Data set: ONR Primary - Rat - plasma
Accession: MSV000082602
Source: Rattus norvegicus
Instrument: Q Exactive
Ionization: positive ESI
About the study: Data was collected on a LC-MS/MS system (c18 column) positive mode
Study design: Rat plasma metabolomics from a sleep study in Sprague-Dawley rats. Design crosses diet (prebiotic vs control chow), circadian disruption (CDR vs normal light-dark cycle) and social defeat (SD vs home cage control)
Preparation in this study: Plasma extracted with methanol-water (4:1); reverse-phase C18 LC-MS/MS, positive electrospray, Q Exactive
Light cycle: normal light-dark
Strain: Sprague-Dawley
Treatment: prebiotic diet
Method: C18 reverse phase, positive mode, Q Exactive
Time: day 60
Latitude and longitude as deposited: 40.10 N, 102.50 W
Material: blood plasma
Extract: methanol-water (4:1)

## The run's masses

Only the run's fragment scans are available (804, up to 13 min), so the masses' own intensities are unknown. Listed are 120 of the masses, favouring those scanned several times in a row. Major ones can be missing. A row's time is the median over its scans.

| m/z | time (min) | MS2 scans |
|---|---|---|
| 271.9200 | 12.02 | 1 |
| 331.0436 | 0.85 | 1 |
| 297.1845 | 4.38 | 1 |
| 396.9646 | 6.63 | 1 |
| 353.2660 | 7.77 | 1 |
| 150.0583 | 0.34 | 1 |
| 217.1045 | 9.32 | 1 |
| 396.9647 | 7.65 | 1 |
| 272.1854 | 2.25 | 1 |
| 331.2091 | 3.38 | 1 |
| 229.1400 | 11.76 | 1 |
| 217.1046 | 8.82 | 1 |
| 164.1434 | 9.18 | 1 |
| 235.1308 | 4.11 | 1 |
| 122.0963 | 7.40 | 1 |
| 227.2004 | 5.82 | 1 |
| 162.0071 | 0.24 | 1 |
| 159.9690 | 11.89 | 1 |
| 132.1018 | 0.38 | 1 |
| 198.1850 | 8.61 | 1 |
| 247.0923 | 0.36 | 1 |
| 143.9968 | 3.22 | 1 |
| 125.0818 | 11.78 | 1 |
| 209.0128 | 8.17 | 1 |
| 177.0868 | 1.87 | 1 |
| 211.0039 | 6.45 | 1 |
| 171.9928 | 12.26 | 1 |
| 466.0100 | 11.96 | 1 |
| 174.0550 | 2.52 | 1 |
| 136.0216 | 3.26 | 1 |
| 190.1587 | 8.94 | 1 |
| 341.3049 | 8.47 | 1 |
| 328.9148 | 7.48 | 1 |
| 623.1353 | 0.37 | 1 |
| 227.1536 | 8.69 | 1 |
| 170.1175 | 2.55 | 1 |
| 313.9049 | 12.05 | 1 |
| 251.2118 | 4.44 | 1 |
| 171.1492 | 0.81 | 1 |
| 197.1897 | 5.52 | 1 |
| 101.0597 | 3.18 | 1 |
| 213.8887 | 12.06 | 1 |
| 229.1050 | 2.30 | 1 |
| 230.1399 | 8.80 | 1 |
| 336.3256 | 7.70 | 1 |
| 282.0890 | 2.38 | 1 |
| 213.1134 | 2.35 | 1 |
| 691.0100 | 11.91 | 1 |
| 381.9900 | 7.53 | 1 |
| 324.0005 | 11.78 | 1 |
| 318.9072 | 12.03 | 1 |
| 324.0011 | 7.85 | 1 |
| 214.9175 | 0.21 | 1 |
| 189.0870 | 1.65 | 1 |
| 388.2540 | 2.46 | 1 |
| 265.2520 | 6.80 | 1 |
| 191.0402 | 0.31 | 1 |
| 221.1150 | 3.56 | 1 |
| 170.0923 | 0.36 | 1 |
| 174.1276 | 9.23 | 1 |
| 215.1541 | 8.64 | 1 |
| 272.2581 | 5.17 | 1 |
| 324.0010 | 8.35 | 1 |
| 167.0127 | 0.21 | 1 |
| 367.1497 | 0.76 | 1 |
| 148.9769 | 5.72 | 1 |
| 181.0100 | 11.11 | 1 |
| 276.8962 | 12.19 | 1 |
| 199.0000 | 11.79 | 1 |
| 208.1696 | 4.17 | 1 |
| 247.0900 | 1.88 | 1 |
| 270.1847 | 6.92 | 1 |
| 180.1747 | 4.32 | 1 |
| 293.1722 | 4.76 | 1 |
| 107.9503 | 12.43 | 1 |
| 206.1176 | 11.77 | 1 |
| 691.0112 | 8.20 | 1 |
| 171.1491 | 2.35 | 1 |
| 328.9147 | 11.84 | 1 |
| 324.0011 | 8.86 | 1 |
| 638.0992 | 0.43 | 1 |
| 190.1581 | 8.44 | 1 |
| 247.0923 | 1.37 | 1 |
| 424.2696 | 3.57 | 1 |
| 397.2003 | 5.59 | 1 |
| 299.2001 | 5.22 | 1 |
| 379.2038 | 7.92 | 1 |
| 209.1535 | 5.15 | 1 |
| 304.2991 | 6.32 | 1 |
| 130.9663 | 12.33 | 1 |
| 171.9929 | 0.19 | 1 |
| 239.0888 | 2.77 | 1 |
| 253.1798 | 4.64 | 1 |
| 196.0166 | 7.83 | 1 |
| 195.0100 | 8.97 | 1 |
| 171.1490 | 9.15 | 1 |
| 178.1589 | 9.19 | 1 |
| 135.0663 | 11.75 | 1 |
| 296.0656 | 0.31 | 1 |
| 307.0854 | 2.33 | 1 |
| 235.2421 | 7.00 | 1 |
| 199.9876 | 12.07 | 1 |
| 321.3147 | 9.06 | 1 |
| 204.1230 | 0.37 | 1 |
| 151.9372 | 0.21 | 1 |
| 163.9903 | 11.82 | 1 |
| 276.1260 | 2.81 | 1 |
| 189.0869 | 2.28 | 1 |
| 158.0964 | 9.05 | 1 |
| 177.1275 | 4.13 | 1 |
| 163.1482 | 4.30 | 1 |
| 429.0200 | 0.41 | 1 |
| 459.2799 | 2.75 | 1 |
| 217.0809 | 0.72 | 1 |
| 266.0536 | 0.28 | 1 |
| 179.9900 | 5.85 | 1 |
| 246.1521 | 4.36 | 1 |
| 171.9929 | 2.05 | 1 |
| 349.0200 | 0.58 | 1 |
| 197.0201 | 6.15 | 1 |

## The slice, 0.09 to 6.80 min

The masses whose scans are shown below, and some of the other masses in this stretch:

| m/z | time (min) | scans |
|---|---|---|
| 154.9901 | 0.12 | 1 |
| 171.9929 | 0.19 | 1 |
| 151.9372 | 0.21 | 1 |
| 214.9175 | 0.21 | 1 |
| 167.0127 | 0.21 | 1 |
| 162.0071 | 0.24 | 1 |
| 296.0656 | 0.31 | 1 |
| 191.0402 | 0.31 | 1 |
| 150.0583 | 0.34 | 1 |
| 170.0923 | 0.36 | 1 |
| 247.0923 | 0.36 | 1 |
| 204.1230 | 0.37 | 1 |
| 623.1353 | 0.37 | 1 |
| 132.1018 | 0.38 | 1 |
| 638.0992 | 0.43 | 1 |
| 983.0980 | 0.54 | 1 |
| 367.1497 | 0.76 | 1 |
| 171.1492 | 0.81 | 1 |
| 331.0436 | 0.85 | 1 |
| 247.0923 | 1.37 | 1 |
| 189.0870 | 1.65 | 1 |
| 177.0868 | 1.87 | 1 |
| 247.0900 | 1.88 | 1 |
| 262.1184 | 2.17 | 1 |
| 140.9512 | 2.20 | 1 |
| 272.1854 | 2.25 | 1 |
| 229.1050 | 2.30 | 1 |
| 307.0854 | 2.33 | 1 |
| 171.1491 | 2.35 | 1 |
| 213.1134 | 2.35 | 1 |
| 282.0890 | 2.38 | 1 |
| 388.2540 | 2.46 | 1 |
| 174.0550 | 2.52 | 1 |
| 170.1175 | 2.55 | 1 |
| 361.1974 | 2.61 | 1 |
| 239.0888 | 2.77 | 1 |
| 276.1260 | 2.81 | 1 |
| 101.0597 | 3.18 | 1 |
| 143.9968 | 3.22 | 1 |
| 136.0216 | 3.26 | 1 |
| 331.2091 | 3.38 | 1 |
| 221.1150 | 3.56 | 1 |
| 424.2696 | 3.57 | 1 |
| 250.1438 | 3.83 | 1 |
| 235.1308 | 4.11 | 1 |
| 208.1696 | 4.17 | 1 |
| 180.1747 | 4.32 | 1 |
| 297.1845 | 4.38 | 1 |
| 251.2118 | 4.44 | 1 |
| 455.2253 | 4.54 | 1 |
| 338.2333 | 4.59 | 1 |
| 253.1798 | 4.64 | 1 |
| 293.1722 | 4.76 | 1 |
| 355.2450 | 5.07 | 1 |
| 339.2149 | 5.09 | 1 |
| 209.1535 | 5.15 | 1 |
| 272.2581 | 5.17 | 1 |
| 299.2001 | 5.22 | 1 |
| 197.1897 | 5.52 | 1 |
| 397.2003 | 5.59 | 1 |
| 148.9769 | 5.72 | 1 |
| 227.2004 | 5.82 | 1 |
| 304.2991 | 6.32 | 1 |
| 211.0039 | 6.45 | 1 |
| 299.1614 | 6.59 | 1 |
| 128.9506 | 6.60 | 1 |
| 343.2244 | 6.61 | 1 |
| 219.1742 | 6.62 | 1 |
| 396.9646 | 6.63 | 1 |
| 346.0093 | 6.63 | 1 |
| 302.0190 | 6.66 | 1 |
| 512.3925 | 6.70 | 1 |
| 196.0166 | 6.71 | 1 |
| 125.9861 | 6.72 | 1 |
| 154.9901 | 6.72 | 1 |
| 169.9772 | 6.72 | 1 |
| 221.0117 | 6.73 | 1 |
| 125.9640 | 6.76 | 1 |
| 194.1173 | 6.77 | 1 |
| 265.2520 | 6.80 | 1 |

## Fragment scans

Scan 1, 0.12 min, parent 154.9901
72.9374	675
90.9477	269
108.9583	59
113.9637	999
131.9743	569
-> Likely inorganic or metal-containing ion. Estimated probability 0.80.

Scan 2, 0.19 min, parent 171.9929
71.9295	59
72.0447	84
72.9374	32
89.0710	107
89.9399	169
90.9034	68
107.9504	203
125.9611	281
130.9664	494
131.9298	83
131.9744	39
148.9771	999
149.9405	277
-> Likely inorganic or metal-containing ion. Estimated probability 0.80.

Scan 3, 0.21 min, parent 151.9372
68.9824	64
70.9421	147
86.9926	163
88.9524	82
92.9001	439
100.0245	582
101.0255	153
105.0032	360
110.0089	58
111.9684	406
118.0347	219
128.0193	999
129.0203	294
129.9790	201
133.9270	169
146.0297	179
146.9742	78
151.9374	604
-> Likely inorganic or metal-containing ion. This scan alone may not settle the call. Estimated probability 0.78.

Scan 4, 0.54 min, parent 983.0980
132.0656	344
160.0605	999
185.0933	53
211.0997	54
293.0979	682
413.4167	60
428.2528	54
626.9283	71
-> Low-mass fragments fit 160.0605 C6H10NO4+, 132.0656 C5H10NO3+. No confident formula. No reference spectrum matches.

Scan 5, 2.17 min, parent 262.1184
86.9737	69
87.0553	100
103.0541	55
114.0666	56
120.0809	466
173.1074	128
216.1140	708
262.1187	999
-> Likely formula C13H15N3O3 ([M+H]+, ion C13H16N3O3+). Estimated probability 0.89.
Assigned peaks:
  262.1187 = C13H16N3O3+ (precursor)
  216.1140 = C12H14N3O+ (CH2O2 lost)
  173.1074 = C11H13N2+ (C2H3NO3 lost)
  120.0809 = C8H10N+ (C5H6N2O3 lost)
  114.0666 = C4H8N3O+ (C9H8O2 lost)
  103.0541 = C8H7+ (C5H9N3O3 lost)
  87.0553 = C3H7N2O+ (C10H9NO2 lost)

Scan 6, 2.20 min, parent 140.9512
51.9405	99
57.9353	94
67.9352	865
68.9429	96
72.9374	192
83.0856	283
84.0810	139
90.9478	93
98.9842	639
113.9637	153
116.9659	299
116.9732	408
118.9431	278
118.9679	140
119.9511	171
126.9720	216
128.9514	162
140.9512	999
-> Likely inorganic or metal-containing ion. Estimated probability 0.80.

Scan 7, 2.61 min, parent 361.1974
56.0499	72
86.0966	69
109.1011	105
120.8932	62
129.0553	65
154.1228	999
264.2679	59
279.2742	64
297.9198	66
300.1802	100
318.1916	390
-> Losses from the precursor: HNCO to 318.1916. Low-mass fragments fit 154.1228 C9H16NO+, 109.1011 C8H13+, 86.0966 C5H12N+, 56.0499 C3H6N+. Candidate ion formulas, none certain: C16H29N2O7+, score 0.28. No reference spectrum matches.

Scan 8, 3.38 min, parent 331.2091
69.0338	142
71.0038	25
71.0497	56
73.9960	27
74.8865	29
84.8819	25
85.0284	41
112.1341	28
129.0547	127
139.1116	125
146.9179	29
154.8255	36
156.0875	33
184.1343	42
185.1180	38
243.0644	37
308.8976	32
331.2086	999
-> [M+Na]+ of C15H32O6, probably PPG (5), CC(O)COC(C)COC(C)COC(C)COC(C)CO. Another ion of the same compound would help confirm this. Estimated probability 0.72.
Assigned peaks:
  331.2086 = C15H32NaO6+ (precursor)
  139.1116 = C9H15O+
  129.0547 = C6H9O3+
  85.0284 = C4H5O2+
  71.0497 = C4H7O+
  69.0338 = C4H5O+

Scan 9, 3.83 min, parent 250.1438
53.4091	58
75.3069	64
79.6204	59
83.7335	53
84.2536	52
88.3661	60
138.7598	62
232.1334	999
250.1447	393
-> The ion is C14H20NO3+. This scan alone may not settle the call. Estimated probability 0.97.
Assigned peaks:
  250.1447 = C14H20NO3+ (precursor)
  232.1334 = C14H18NO2+ (H2O lost)

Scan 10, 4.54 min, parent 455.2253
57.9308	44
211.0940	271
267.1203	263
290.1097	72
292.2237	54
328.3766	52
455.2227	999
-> Ion formula probably C21H36NaO9+. Estimated probability 0.50.
Assigned peaks:
  455.2227 = C21H36NaO9+ (precursor)
  267.1203 = C12H20NaO5+ (C9H16O4 lost)
  211.0940 = C9H16NaO4+

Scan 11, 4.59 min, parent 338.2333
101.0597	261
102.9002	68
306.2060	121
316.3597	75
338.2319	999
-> Ion formula probably C19H32NO4+. This scan alone may not settle the call. Estimated probability 0.89.
Chance of each structure for C19H31NO4 [M+H]+:
  C=C1CCCC2(C)CC3OC(=O)C(CNCC(OC)OC)C3CC12, p=0.28
  other, p=0.72
Assigned peaks:
  338.2319 = C19H32NO4+ (precursor)
  306.2060 = C18H28NO3+ (CH4O lost)
  101.0597 = C5H9O2+

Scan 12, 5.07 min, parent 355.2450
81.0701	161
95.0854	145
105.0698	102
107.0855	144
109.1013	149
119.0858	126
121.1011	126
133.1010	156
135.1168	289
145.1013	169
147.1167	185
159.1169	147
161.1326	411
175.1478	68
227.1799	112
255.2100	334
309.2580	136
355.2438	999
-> Low-mass fragments fit 161.1326 C12H17+, 159.1169 C12H15+, 147.1167 C11H15+, 145.1013 C11H13+, 135.1168 C10H15+, 133.1010 C10H13+, 121.1011 C9H13+, 119.0858 C9H11+, 109.1013 C8H13+, 107.0855 C8H11+, 105.0698 C8H9+, 95.0854 C7H11+, 81.0701 C6H9+. Candidate ion formulas, none certain: C24H35S+, score 0.27. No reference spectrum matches.

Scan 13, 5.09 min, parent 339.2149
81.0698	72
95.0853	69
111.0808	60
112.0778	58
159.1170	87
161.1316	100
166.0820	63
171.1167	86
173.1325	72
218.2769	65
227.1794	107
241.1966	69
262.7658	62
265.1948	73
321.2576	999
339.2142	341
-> Low-mass fragments fit 173.1325 C13H17+, 171.1167 C13H15+, 159.1170 C12H15+, 111.0808 C7H11O+, 95.0853 C7H11+, 81.0698 C6H9+. No confident formula. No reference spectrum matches.

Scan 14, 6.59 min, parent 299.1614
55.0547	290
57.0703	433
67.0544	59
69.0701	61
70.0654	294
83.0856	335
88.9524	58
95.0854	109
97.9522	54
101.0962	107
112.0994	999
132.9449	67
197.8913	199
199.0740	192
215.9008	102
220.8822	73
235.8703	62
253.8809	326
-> Low-mass fragments fit 101.0962 C6H13O+, 95.0854 C7H11+, 83.0856 C6H11+, 70.0654 C4H8N+, 69.0701 C5H9+, 67.0544 C5H7+, 57.0703 C4H9+, 55.0547 C4H7+. Often a marker: 70.0654 (proline immonium); isomers are possible. No confident formula. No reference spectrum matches.

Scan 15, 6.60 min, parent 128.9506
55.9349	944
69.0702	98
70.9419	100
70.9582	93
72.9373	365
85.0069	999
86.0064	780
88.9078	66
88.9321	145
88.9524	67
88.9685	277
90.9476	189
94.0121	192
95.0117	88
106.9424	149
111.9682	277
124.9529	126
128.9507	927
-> Likely inorganic or metal-containing ion. Estimated probability 0.80.

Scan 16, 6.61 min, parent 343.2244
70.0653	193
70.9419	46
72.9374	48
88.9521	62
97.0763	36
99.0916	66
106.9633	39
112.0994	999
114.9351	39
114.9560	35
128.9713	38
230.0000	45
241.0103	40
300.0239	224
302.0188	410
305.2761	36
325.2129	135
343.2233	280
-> Losses from the precursor: H2O to 325.2129. Low-mass fragments fit 99.0916 C5H11N2+, 70.0653 C4H8N+. Often a marker: 70.0653 (proline immonium); isomers are possible. No confident formula. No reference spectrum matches.

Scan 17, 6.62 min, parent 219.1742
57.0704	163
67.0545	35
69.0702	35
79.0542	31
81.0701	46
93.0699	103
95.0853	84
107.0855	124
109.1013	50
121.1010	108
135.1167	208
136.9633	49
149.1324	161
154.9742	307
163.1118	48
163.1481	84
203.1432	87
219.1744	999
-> The ion is C15H23O+. Estimated probability 1.00.
Chance of each structure:
  3,5-Di-tert-butyl-4-hydroxybenzyl alcohol, CC(C)(C)c1cc(CO)cc(C(C)(C)C)c1O as [M+H-H2O]+, p=0.06
  3,5-Di-tert-butylbenzaldehyde, CC(C)(C)c1cc(C=O)cc(C(C)(C)C)c1 as [M+H]+, p=0.04
  beta-Sinensal, C=CC(=C)CCC=C(C)CCC=C(C)C=O as [M+H]+, p=0.04
  other, p=0.86
Assigned peaks:
  219.1744 = C15H23O+ (precursor)
  203.1432 = C14H19O+ (CH4 lost)
  163.1481 = C12H19+ (C3H4O lost)
  163.1118 = C11H15O+ (C4H8 lost)
  149.1324 = C11H17+ (C4H6O lost)
  135.1167 = C10H15+ (C5H8O lost)
  121.1010 = C9H13+ (C6H10O lost)
  109.1013 = C8H13+ (C7H10O lost)
  107.0855 = C8H11+ (C7H12O lost)
  95.0853 = C7H11+ (C8H12O lost)
  93.0699 = C7H9+ (C8H14O lost)
  81.0701 = C6H9+ (C9H14O lost)
  79.0542 = C6H7+ (C9H16O lost)
  69.0702 = C5H9+ (C10H14O lost)
  67.0545 = C5H7+ (C10H16O lost)
  57.0704 = C4H9+ (C11H14O lost)

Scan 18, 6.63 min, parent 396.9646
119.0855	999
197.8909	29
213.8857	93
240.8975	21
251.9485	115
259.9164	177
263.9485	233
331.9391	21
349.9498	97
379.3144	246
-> Likely inorganic or metal-containing ion. Estimated probability 0.80.

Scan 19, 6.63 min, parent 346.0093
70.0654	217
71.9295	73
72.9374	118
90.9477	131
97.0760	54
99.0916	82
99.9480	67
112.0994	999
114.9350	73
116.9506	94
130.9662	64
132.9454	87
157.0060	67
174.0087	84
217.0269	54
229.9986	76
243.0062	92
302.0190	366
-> Reads as iron adduct ion (FeC10H14N2O8+). Estimated probability 0.67.

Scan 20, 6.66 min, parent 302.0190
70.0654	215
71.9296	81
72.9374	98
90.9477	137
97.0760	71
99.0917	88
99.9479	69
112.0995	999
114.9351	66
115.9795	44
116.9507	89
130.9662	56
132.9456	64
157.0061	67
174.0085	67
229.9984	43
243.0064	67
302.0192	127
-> Low-mass fragments fit 99.0917 C5H11N2+, 97.0760 C5H9N2+, 70.0654 C4H8N+. Often a marker: 70.0654 (proline immonium); isomers are possible. No confident formula. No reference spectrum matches.

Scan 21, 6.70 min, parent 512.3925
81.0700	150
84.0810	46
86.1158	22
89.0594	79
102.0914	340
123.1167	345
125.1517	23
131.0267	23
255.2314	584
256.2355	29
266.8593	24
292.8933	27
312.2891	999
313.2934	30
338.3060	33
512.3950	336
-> Likely formula C29H53NO6 ([M+H]+, ion C29H54NO6+). Estimated probability 0.77.
Chance of each structure for C29H53NO6 [M+H]+:
  CCCCCCCCCCCCCC(=O)OCCN1C(C)(C)CC(OC(=O)CCC(=O)O)CC1(C)C (in silico), p=0.17
  other, p=0.83
Assigned peaks:
  512.3950 = C29H54NO6+ (precursor)
  312.2891 = C19H38NO2+
  255.2314 = C16H31O2+
  123.1167 = C9H15+
  102.0914 = C5H12NO+
  84.0810 = C5H10N+
  81.0700 = C6H9+

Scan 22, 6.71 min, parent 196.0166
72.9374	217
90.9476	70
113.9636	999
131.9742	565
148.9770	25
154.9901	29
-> Likely inorganic or metal-containing ion. Estimated probability 0.80.

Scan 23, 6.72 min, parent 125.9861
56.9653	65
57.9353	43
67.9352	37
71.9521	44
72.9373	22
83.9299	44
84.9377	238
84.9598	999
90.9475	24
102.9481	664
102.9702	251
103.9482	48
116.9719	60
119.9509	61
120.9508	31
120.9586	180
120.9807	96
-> Likely inorganic or metal-containing ion. Estimated probability 0.80.

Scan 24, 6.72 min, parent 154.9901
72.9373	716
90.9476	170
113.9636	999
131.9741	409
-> Likely inorganic or metal-containing ion. Estimated probability 0.80.

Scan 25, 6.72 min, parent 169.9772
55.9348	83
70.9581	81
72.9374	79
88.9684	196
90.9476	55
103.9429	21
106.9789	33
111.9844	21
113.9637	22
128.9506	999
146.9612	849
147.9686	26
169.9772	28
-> Likely inorganic or metal-containing ion. Estimated probability 0.80.

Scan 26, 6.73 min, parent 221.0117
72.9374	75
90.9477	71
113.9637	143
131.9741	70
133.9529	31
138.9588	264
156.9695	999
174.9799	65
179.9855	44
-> Likely inorganic or metal-containing ion. Estimated probability 0.80.

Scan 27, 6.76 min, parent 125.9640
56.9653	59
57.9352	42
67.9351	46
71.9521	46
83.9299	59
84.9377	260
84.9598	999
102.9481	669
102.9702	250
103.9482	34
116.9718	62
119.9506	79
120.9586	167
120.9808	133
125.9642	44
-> Likely inorganic or metal-containing ion. Estimated probability 0.80.

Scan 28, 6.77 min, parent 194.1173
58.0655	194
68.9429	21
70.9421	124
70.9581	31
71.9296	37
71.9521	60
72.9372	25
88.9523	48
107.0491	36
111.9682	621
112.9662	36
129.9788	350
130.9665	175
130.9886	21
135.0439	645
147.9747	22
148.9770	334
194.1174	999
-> Tentatively (4-carboxyphenyl)methyl-trimethylazanium, C[N+](C)(C)Cc1ccc(C(=O)O)cc1 (C11H16NO2, [M]+).

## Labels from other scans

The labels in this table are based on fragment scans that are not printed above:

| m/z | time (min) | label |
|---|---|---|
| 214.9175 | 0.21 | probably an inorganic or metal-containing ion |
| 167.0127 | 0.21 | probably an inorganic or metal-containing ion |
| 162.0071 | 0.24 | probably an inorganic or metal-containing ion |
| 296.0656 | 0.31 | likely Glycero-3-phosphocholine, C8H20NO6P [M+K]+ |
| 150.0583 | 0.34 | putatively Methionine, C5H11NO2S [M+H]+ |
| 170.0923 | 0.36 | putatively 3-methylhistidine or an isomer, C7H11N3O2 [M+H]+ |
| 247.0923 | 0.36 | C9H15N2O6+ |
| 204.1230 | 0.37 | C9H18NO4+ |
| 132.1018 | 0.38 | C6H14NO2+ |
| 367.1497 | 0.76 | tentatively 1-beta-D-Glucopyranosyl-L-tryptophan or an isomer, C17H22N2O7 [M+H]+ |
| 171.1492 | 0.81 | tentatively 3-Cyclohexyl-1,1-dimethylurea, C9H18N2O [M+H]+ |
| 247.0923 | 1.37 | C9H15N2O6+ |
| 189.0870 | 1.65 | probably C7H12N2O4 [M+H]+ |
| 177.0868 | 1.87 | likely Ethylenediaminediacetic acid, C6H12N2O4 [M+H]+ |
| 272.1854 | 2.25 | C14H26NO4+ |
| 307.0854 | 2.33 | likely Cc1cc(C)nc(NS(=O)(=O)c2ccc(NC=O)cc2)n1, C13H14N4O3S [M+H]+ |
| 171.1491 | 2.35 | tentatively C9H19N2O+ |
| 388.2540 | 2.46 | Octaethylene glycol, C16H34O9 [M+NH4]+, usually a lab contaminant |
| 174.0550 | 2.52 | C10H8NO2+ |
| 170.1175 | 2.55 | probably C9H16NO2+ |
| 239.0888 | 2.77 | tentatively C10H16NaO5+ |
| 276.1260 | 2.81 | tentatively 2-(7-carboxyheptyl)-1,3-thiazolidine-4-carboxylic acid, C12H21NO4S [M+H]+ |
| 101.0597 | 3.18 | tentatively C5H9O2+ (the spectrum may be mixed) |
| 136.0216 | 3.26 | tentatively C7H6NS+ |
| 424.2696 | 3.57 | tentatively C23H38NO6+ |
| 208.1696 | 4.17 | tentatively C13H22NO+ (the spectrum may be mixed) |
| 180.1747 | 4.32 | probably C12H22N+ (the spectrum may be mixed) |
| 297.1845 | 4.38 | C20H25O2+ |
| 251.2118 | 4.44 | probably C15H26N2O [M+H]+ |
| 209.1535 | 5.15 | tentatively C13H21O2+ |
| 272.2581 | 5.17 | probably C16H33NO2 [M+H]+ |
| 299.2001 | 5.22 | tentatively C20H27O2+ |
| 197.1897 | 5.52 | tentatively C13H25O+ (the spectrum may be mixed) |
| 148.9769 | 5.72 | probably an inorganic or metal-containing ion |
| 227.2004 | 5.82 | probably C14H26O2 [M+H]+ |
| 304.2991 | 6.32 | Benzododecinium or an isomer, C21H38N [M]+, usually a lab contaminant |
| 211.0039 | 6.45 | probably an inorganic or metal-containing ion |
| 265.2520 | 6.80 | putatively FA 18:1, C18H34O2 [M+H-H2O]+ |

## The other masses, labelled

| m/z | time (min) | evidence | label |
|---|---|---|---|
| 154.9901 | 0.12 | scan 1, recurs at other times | probably an inorganic or metal-containing ion (perhaps background, or a peak's tail) |
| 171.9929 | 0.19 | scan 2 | probably an inorganic or metal-containing ion |
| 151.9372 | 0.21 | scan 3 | probably an inorganic or metal-containing ion |
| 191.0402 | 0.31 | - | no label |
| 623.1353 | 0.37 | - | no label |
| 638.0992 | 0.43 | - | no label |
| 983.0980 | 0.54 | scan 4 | no label |
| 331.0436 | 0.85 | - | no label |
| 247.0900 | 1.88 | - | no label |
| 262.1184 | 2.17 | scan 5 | probably C13H15N3O3 [M+H]+ |
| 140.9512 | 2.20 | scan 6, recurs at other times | probably an inorganic or metal-containing ion (perhaps background, or a peak's tail) |
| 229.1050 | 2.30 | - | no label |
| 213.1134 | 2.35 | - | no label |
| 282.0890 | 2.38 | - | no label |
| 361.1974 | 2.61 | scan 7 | no label |
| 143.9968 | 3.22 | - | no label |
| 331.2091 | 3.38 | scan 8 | likely PPG (5), C15H32O6 [M+Na]+, usually a lab contaminant |
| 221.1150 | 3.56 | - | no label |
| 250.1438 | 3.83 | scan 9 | probably C14H20NO3+ |
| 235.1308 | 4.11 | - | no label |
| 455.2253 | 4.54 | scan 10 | tentatively C21H36NaO9+ |
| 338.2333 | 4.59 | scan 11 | tentatively C19H32NO4+ |
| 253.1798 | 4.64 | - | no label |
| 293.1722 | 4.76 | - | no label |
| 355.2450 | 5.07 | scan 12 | no label |
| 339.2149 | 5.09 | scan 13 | no label |
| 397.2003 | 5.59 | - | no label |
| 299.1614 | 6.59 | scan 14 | no label |
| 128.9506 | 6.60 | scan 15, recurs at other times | probably an inorganic or metal-containing ion (perhaps background, or a peak's tail) |
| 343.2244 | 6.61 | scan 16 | no label |
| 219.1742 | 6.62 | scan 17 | C15H23O+ |
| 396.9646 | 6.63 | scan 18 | probably an inorganic or metal-containing ion |
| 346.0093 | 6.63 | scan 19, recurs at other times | probably an iron adduct ion (perhaps background, or a peak's tail) |
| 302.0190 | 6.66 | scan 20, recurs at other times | no label (perhaps background, or a peak's tail) |
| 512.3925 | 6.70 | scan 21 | probably C29H53NO6 [M+H]+ |
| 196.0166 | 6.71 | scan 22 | probably an inorganic or metal-containing ion |
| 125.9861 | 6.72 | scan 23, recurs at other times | probably an inorganic or metal-containing ion (perhaps background, or a peak's tail) |
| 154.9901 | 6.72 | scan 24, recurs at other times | probably an inorganic or metal-containing ion (perhaps background, or a peak's tail) |
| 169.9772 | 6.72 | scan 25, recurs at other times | probably an inorganic or metal-containing ion (perhaps background, or a peak's tail) |
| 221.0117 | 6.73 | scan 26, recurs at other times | probably an inorganic or metal-containing ion (perhaps background, or a peak's tail) |
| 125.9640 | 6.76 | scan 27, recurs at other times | probably an inorganic or metal-containing ion (perhaps background, or a peak's tail) |
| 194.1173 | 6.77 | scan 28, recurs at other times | tentatively (4-carboxyphenyl)methyl-trimethylazanium, C11H16NO2 [M]+, usually a lab contaminant (perhaps background, or a peak's tail) |